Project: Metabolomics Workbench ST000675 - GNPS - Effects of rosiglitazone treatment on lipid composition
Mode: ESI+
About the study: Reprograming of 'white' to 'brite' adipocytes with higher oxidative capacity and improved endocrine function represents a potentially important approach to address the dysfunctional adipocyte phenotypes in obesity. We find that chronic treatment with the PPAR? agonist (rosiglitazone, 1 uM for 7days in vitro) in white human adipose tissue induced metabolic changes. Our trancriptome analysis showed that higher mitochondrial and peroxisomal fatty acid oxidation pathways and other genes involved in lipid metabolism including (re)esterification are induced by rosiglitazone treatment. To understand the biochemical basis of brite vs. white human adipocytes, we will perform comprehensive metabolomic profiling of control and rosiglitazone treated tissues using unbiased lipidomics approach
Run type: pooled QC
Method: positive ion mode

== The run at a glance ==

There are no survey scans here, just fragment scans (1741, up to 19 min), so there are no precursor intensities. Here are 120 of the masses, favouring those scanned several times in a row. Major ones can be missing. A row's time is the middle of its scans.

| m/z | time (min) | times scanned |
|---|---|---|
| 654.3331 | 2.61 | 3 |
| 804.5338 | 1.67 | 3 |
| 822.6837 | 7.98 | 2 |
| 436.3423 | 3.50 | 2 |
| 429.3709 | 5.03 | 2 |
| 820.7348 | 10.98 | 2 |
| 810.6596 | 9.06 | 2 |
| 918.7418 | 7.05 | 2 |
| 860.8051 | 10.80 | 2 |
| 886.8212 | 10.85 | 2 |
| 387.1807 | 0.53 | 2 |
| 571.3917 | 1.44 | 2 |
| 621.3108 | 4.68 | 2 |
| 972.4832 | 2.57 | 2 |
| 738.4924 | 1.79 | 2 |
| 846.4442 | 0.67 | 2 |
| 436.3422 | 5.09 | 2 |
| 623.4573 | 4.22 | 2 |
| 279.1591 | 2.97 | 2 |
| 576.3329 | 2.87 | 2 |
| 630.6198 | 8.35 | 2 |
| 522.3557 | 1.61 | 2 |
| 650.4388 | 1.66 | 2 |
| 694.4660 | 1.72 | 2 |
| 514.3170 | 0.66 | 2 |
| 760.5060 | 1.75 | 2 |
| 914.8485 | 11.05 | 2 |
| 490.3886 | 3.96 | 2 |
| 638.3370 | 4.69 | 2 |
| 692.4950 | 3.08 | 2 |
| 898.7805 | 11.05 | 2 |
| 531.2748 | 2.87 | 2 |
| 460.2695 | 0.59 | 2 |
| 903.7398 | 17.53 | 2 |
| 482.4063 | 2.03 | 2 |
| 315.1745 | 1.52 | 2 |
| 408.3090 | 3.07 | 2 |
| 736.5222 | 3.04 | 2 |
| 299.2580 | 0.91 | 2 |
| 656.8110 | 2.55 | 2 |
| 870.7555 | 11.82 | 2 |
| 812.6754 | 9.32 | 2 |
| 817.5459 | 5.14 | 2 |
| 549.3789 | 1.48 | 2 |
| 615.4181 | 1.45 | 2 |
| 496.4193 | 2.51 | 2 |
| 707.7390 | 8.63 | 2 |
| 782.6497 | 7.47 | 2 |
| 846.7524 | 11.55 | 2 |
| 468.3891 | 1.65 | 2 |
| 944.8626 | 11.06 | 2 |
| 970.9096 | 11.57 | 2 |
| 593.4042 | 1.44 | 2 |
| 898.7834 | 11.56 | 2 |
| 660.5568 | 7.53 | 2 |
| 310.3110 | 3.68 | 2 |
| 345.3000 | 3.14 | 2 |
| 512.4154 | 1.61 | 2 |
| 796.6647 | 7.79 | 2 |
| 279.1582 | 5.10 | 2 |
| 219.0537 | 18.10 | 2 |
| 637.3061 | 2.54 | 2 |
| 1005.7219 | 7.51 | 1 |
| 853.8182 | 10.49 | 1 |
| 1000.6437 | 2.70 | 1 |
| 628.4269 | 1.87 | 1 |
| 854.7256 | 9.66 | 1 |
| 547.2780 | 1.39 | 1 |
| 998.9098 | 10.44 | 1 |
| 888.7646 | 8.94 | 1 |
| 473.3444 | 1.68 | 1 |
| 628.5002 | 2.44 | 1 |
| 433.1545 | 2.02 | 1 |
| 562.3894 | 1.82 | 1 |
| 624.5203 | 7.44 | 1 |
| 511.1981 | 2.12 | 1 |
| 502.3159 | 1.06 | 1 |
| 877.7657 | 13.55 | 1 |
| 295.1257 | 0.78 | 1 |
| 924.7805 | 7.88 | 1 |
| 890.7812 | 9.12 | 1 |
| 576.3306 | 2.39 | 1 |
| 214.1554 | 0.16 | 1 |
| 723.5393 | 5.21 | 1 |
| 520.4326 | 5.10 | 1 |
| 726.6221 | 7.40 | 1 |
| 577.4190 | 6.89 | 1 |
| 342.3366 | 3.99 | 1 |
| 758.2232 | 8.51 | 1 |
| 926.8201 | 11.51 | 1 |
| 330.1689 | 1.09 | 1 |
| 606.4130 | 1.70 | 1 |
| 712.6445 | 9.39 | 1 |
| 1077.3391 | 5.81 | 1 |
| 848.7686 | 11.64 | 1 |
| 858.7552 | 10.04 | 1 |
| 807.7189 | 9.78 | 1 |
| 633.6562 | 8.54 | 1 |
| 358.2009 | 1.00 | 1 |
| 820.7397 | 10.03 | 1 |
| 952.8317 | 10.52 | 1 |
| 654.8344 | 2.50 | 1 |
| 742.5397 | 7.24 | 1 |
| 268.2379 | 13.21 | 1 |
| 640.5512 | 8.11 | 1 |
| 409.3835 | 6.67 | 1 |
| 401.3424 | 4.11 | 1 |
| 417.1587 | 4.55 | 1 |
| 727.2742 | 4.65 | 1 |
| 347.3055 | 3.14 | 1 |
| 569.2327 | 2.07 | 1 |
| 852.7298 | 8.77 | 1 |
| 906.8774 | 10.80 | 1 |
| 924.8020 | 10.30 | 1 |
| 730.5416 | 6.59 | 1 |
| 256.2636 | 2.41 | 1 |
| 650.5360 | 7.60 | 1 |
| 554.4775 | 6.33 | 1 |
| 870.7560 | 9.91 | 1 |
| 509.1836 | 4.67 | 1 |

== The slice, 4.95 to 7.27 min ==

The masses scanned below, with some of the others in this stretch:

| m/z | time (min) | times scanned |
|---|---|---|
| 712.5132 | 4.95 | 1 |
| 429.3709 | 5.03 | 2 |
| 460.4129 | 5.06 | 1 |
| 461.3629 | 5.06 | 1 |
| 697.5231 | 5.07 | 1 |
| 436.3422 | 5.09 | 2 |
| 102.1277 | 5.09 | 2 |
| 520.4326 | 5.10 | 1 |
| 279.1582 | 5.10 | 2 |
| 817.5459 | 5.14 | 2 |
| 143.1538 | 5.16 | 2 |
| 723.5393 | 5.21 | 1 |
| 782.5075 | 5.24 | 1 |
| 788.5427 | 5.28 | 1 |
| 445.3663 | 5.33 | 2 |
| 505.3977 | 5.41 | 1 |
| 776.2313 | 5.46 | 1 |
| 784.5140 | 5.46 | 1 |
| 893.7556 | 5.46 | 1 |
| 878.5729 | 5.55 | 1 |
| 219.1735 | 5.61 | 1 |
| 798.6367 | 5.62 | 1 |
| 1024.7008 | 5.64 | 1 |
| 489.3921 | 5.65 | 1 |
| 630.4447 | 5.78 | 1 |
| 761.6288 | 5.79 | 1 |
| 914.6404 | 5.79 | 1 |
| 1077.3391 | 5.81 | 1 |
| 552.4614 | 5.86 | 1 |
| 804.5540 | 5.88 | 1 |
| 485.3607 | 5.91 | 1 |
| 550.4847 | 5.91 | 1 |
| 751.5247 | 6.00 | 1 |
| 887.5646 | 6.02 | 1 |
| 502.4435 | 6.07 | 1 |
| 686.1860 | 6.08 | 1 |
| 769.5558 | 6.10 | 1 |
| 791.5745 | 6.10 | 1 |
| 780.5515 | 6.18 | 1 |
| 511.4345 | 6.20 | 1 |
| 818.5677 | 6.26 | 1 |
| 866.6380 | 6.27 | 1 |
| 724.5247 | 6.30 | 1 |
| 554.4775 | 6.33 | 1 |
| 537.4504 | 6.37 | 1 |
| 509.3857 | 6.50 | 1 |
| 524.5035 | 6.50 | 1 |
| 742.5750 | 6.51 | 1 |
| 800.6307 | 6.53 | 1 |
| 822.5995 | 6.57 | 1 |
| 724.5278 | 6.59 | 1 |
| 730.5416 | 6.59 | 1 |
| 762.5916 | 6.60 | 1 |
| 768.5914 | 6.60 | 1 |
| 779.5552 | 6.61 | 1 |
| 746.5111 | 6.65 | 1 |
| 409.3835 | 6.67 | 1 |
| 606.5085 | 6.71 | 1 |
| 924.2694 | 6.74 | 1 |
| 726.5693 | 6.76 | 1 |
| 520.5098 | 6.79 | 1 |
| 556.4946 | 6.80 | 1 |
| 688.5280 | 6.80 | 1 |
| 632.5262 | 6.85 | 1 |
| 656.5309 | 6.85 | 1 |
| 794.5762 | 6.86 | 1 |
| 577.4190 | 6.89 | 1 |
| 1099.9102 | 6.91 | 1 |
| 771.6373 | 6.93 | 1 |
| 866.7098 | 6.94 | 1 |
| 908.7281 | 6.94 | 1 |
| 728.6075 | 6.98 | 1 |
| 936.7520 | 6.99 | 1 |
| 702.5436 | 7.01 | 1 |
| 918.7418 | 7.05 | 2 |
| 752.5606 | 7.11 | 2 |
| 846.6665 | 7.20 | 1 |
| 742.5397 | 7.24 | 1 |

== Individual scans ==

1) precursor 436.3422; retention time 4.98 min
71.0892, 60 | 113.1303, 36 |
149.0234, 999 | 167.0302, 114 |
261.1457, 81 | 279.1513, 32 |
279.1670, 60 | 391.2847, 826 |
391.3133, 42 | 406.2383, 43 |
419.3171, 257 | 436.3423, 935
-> Ion C26H46NO4+, likely [M+NH4]+ of C26H42O4; structure open. (p = 0.93). Class: Benzene and substituted derivatives.
Peak formulas, by exact mass:
149.0234 C8H5O3+
391.2847 C24H39O4+ (C2H7N lost)
419.3171 C26H43O4+ (NH3 lost)
436.3423 C26H46NO4+ (precursor)

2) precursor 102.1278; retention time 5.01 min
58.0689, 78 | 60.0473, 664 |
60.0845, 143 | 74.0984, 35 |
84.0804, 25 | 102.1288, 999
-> Tentative composition C6H16N+.

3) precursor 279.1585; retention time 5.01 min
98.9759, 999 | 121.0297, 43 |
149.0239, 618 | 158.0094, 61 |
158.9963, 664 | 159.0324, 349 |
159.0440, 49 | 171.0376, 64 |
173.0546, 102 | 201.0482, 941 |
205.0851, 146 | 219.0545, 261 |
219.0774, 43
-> Tentative composition C16H23O4+. Possibly formed in the source. Some main peaks are unassigned, so the spectrum may be mixed.

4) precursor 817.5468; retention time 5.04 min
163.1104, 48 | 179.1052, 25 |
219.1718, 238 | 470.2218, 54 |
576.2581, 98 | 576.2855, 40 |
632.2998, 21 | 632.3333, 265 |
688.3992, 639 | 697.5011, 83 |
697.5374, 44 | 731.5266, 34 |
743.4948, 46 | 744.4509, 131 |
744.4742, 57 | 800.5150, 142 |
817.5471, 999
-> Tentative composition C48H73N4O7+. A better scan would help confirm this. (p = 0.65).
Peak formulas, by exact mass:
219.1718 C10H23N2O3+
632.3333 C36H46N3O7+
688.3992 C40H54N3O7+
697.5011 C43H69O7+
817.5471 C48H73N4O7+ (precursor)

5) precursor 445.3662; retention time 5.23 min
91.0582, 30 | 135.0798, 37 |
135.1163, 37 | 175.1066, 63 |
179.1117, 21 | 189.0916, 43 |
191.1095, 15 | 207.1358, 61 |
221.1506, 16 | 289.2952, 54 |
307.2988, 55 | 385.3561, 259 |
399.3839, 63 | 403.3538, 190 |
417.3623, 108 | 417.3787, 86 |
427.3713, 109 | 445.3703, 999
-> Ion formula C29H49O3+; adduct and structure open. A better scan would help confirm this.

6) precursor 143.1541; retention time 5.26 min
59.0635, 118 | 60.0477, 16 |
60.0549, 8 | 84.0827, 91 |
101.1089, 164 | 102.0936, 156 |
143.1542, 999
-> Tentative composition C8H19N2+. A better scan would help confirm this.

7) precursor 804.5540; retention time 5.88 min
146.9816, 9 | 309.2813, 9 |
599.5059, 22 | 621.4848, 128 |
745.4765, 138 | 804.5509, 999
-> Ion C44H80NNaO8P+, likely [M+Na]+ of C44H80NO8P; structure open. (p = 0.74).
Peak formulas, by exact mass:
146.9816 C2H5NaO4P+
309.2813 C20H37O2+
745.4765 C41H71NaO8P+ (C3H9N lost)
804.5509 C44H80NNaO8P+ (precursor)

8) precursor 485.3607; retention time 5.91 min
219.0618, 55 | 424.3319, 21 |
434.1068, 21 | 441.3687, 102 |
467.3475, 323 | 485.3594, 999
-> Ion C29H50NaO4+, likely [M+Na]+ of C29H50O4; structure open. (p = 0.70).
Peak formulas, by exact mass:
219.0618 C10H12NaO4+
441.3687 C28H50NaO2+ (CO2 lost)
467.3475 C29H48NaO3+ (H2O lost)
485.3594 C29H50NaO4+ (precursor)
Candidates for C29H50O4 [M+Na]+, with the chance of each:
0.07 Cc1c(C)c2c(c(C(O)O)c1O)CCC(C)(CCCC(C)CCCC(C)CCCC(C)C)O2
0.03 CC1=C(CCC(C)(O)CCCC(C)CCCC(C)CCCC(C)C)C(=O)C2(C)OC2(C)C1=O
0.03 Alpha-Tocospiro A, CC(=O)C1(O)C(C)=C(C)C(=O)C12CCC(C)(CCCC(C)CCCC(C)CCCC(C)C)O2
0.87 other

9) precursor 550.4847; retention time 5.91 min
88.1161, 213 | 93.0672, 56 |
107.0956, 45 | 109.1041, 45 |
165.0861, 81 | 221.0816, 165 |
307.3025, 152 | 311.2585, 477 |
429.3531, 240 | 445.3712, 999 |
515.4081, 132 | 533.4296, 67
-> Tentative formulas, best first: C34H64NO4+, score 0.09.

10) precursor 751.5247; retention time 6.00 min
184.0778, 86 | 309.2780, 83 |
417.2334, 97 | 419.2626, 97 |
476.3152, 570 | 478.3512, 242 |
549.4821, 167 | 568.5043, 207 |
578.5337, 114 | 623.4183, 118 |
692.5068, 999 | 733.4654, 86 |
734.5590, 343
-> Likely the lipid PS 32:1 (C38H72NO10P, [M+NH4]+). (p = 0.73).
Peak formulas, by exact mass:
309.2780 C20H37O2+
476.3152 C24H47NO6P+

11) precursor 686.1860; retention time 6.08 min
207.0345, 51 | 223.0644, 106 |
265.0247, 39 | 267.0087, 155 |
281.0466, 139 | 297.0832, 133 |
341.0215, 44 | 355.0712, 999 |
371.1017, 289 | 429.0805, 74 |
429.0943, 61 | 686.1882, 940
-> Reads as siloxane background ion. (p = 0.95)

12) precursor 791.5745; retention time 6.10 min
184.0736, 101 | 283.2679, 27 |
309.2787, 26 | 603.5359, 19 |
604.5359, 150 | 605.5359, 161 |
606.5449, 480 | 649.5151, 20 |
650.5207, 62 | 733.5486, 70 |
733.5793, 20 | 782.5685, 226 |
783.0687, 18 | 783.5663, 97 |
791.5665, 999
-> Tentatively the lipid PC O-38:7 (C46H80NO7P, [M+H]+). The selected precursor is its M+1 isotope peak. (p = 0.59)

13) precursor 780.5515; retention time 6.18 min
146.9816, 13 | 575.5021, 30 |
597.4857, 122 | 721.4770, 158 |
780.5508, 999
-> Ion C42H80NNaO8P+, likely [M+Na]+ of C42H80NO8P; structure open. (p = 0.77). Class: Glycerophospholipids. A better scan would help confirm this.
Peak formulas, by exact mass:
146.9816 C2H5NaO4P+
721.4770 C39H71NaO8P+ (C3H9N lost)
780.5508 C42H80NNaO8P+ (precursor)

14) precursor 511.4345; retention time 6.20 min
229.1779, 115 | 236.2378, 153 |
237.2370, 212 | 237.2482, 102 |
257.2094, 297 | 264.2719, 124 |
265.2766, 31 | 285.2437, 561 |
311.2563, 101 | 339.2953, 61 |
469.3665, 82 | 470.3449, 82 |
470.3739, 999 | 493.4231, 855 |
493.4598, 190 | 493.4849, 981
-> Ion formula C31H59O5+; adduct and structure open. Some main peaks are unassigned, so the spectrum may be mixed.

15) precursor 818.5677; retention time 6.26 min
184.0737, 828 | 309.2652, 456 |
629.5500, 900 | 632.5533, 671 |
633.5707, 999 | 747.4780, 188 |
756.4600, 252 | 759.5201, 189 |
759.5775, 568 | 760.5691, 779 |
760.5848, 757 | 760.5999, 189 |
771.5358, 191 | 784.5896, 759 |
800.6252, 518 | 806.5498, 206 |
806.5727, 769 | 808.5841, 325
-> Tentative composition C47H81NO8P+. (p = 0.59).
Peak formulas, by exact mass:
184.0737 C5H15NO4P+
629.5500 C41H73O4+
759.5201 C44H74NO7P+•
771.5358 C46H76O7P+ (CH5NO lost)

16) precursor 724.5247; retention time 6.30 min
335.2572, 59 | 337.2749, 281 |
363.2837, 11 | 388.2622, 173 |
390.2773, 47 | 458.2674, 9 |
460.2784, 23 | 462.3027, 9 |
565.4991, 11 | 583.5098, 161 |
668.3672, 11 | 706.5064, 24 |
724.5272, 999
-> Tentatively the lipid PE O-36:5 (C41H74NO7P, [M+H]+). (p = 0.60).
Peak formulas, by exact mass:
335.2572 C21H35O3+
337.2749 C21H37O3+
583.5098 C39H67O3+
724.5272 C41H75NO7P+ (precursor)

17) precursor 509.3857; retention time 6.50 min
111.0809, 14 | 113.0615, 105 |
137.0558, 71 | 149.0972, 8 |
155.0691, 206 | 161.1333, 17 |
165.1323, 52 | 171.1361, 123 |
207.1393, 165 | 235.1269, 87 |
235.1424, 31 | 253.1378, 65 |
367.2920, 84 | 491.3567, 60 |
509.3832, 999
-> Tentative composition C30H53O6+. A better scan would help confirm this.

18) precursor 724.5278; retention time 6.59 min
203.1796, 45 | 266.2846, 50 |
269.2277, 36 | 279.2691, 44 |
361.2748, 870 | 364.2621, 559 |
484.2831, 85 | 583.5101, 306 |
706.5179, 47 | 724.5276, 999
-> Tentatively the lipid PE O-36:5 (C41H74NO7P, [M+H]+). (p = 0.59).
Peak formulas, by exact mass:
203.1796 C15H23+
266.2846 C18H36N+
269.2277 C20H29+
279.2691 C19H35O+
361.2748 C23H37O3+
484.2831 C25H43NO6P+
583.5101 C39H67O3+
706.5179 C41H73NO6P+ (H2O lost)
724.5276 C41H75NO7P+ (precursor)

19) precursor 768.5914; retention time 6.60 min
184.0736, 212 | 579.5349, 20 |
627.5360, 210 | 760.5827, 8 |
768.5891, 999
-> Ion C44H83NO7P+, likely [M+H]+ of C44H82NO7P; structure open. (p = 0.74).
Peak formulas, by exact mass:
184.0736 C5H15NO4P+
579.5349 C37H71O4+
627.5360 C41H71O4+
768.5891 C44H83NO7P+ (precursor)

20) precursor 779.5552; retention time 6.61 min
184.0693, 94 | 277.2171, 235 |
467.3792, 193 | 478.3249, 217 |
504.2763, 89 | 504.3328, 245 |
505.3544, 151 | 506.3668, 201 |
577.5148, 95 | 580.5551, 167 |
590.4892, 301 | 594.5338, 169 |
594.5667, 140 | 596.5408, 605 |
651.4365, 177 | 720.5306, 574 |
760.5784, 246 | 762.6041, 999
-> Tentative composition C40H80N2O10P+. (p = 0.59).
Peak formulas, by exact mass:
277.2171 C18H29O2+
504.3328 C22H51NO9P+
590.4892 C33H69NO5P+

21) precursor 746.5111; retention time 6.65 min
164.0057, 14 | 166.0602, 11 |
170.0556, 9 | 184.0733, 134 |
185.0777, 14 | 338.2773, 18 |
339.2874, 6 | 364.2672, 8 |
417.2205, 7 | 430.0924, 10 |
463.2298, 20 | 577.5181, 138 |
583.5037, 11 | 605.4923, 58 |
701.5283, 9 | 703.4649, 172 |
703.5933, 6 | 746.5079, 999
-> Elutes with scan 18, and together they fit one molecule, C41H74NO7P, as [M+H]+ there and [M+Na]+ here. That would make the ion C41H74NNaO7P+.
Peak formulas, by exact mass:
417.2205 C22H35NaO4P+
703.4649 C39H69NaO7P+ (C2H5N lost)
746.5079 C41H74NNaO7P+ (precursor)

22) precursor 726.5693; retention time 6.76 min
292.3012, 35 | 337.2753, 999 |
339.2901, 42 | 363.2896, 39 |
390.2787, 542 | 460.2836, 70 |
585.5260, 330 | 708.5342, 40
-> Tentative formulas, best first: C45H76NO6+, score 0.19.

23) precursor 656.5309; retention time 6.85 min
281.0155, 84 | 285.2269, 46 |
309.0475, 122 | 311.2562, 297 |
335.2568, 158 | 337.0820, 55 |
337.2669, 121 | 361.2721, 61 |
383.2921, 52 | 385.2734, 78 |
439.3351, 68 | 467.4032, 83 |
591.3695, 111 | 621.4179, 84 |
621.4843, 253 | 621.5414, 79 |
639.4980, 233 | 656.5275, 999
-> Tentative composition C34H74NO10+. The call may need more than this one scan.

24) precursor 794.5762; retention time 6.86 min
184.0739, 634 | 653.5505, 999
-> Tentative composition C45H81NO8P+.

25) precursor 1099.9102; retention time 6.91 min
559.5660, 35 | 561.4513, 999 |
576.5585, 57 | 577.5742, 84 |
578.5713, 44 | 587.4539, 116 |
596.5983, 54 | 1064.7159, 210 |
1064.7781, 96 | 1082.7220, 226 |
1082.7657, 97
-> Tentative composition C66H124NaO10+. This ion alone may not settle the call. Some main peaks are unassigned, so the spectrum may be mixed.

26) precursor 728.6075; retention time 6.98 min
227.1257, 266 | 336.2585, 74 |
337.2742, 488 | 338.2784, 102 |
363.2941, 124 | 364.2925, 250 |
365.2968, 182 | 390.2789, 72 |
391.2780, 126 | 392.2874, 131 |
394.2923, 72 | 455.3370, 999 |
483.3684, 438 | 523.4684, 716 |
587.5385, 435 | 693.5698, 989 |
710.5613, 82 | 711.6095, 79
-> Ion C42H82NO8+, likely [M+NH4]+ of C42H78O8; structure open. (p = 0.73).
Peak formulas, by exact mass:
337.2742 C21H37O3+
363.2941 C26H37N+•
390.2789 C27H36NO+
455.3370 C26H47O6+
483.3684 C28H51O6+
587.5385 C39H71O3+
693.5698 C42H77O7+ (H2O + NH3 lost)

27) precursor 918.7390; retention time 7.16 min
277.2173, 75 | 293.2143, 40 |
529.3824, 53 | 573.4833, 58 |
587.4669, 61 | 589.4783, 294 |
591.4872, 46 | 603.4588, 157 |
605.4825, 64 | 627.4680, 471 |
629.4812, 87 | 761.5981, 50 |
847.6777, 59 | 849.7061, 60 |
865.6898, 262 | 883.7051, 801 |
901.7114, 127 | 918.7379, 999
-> Tentative composition C55H100NO9+. (p = 0.58).
Peak formulas, by exact mass:
277.2173 C18H29O2+
587.4669 C37H63O5+
603.4588 C37H63O6+
605.4825 C37H65O6+
627.4680 C35H65NO8+•
629.4812 C39H65O6+
761.5981 C46H81O8+
847.6777 C55H91O6+
865.6898 C55H93O7+ (2 H2O + NH3 lost)
883.7051 C55H95O8+ (H2O + NH3 lost)
901.7114 C55H97O9+ (NH3 lost)
918.7379 C55H100NO9+ (precursor)

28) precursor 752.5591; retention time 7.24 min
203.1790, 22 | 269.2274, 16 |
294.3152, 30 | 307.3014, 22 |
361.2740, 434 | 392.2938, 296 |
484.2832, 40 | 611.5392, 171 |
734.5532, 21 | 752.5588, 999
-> Lipid PE O-38:5 (C43H78NO7P, [M+H]+); chains and positions are not fixed. (p = 0.99).
Peak formulas, by exact mass:
203.1790 C15H23+
294.3152 C20H40N+
307.3014 C21H39O+
361.2740 C23H37O3+
484.2832 C25H43NO6P+
611.5392 C41H71O3+
734.5532 C43H77NO6P+ (H2O lost)
752.5588 C43H79NO7P+ (precursor)

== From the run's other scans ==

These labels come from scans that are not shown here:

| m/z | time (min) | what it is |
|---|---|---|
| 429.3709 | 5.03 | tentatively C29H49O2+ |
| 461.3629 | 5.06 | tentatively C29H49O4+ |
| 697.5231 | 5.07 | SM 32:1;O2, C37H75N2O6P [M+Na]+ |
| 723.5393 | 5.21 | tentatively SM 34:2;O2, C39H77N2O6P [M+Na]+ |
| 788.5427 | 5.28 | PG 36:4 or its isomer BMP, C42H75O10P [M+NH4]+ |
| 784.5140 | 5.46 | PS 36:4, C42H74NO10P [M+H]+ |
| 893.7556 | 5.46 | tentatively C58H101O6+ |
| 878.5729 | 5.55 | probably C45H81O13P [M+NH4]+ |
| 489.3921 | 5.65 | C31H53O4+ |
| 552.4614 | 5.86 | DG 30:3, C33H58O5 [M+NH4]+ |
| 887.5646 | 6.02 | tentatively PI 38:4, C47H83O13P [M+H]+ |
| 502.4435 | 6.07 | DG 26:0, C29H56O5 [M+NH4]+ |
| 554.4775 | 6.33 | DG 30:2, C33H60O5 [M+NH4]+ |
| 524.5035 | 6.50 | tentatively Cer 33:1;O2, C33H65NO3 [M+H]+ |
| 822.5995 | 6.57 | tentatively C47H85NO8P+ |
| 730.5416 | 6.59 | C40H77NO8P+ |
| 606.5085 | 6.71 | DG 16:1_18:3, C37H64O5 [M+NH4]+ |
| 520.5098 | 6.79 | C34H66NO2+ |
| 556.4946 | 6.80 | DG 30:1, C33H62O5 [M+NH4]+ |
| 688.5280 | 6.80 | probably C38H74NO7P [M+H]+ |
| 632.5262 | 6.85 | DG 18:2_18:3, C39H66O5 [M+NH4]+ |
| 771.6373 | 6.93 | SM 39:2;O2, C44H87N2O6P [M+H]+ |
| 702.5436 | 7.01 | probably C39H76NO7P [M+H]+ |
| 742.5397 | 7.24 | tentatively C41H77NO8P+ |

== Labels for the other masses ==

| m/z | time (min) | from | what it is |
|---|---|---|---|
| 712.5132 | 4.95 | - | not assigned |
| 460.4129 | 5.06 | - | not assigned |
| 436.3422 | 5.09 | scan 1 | probably C26H42O4 [M+NH4]+ |
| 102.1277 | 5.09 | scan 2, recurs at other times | tentatively C6H16N+ (perhaps background, or a peak's tail) |
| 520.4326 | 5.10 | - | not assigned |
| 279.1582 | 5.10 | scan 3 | tentatively C16H23O4+ (the spectrum may be mixed) |
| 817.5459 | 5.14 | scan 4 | tentatively C48H73N4O7+ |
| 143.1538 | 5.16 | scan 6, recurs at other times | tentatively C8H19N2+ (perhaps background, or a peak's tail) |
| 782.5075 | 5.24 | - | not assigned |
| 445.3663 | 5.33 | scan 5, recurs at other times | probably C29H49O3+ (perhaps background, or a peak's tail) |
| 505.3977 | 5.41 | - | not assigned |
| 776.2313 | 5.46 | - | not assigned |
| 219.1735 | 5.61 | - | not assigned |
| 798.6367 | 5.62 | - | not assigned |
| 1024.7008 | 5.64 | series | likely a PEG-type polymer or detergent, in a series with steps of C2H4O |
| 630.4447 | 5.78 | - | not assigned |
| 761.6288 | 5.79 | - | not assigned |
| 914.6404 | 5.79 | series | likely a PEG-type polymer or detergent, in a series with steps of C2H4O |
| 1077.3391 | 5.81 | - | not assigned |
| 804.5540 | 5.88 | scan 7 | probably C44H80NO8P [M+Na]+ |
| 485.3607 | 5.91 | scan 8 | probably C29H50O4 [M+Na]+ |
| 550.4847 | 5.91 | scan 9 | not assigned |
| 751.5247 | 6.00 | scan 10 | likely PS 32:1, C38H72NO10P [M+NH4]+ |
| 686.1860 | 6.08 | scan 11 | probably a siloxane background ion |
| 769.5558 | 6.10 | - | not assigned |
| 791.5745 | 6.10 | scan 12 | perhaps an isotope peak of C46H81NO7P+ |
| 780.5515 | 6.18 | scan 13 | probably C42H80NO8P [M+Na]+ |
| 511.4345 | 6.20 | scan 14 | probably C31H59O5+ (the spectrum may be mixed) |
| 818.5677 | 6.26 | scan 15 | tentatively C47H81NO8P+ |
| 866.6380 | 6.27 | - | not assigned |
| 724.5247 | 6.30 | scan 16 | tentatively PE O-36:5, C41H74NO7P [M+H]+ |
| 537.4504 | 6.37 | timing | probably [M+H]+ of the molecule that gives 554.4775 (DG 30:2) |
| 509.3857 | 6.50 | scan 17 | tentatively C30H53O6+ |
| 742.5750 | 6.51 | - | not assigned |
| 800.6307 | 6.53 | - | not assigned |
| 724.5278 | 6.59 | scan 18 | tentatively PE O-36:5, C41H74NO7P [M+H]+ |
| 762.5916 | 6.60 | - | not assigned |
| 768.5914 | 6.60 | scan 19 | probably C44H82NO7P [M+H]+ |
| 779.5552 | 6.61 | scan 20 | tentatively C40H80N2O10P+ |
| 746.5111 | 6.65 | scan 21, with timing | probably [M+Na]+ of the molecule that gives 724.5278 (tentatively PE O-36:5) |
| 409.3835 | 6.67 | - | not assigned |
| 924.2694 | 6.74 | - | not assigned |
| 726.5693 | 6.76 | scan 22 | not assigned |
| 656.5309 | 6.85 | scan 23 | tentatively C34H74NO10+ |
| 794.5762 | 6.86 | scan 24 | tentatively C45H81NO8P+ |
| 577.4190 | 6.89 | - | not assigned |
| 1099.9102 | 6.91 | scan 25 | tentatively C66H124NaO10+ (the spectrum may be mixed) |
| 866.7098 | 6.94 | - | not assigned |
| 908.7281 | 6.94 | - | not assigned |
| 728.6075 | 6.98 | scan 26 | probably C42H78O8 [M+NH4]+ |
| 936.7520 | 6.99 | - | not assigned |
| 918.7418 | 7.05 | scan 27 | tentatively C55H100NO9+ |
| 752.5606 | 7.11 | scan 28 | PE O-38:5, C43H78NO7P [M+H]+ |
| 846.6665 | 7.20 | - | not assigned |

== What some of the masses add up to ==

- At 6.33 min, 2 masses probably come from one molecule, DG 30:2 (C33H60O5): 554.4775 [M+NH4]+ and 537.4504 [M+H]+.
- At 6.59 min, 2 masses probably come from one molecule, tentatively PE O-36:5 (C41H74NO7P): 724.5278 [M+H]+ and 746.5111 [M+Na]+.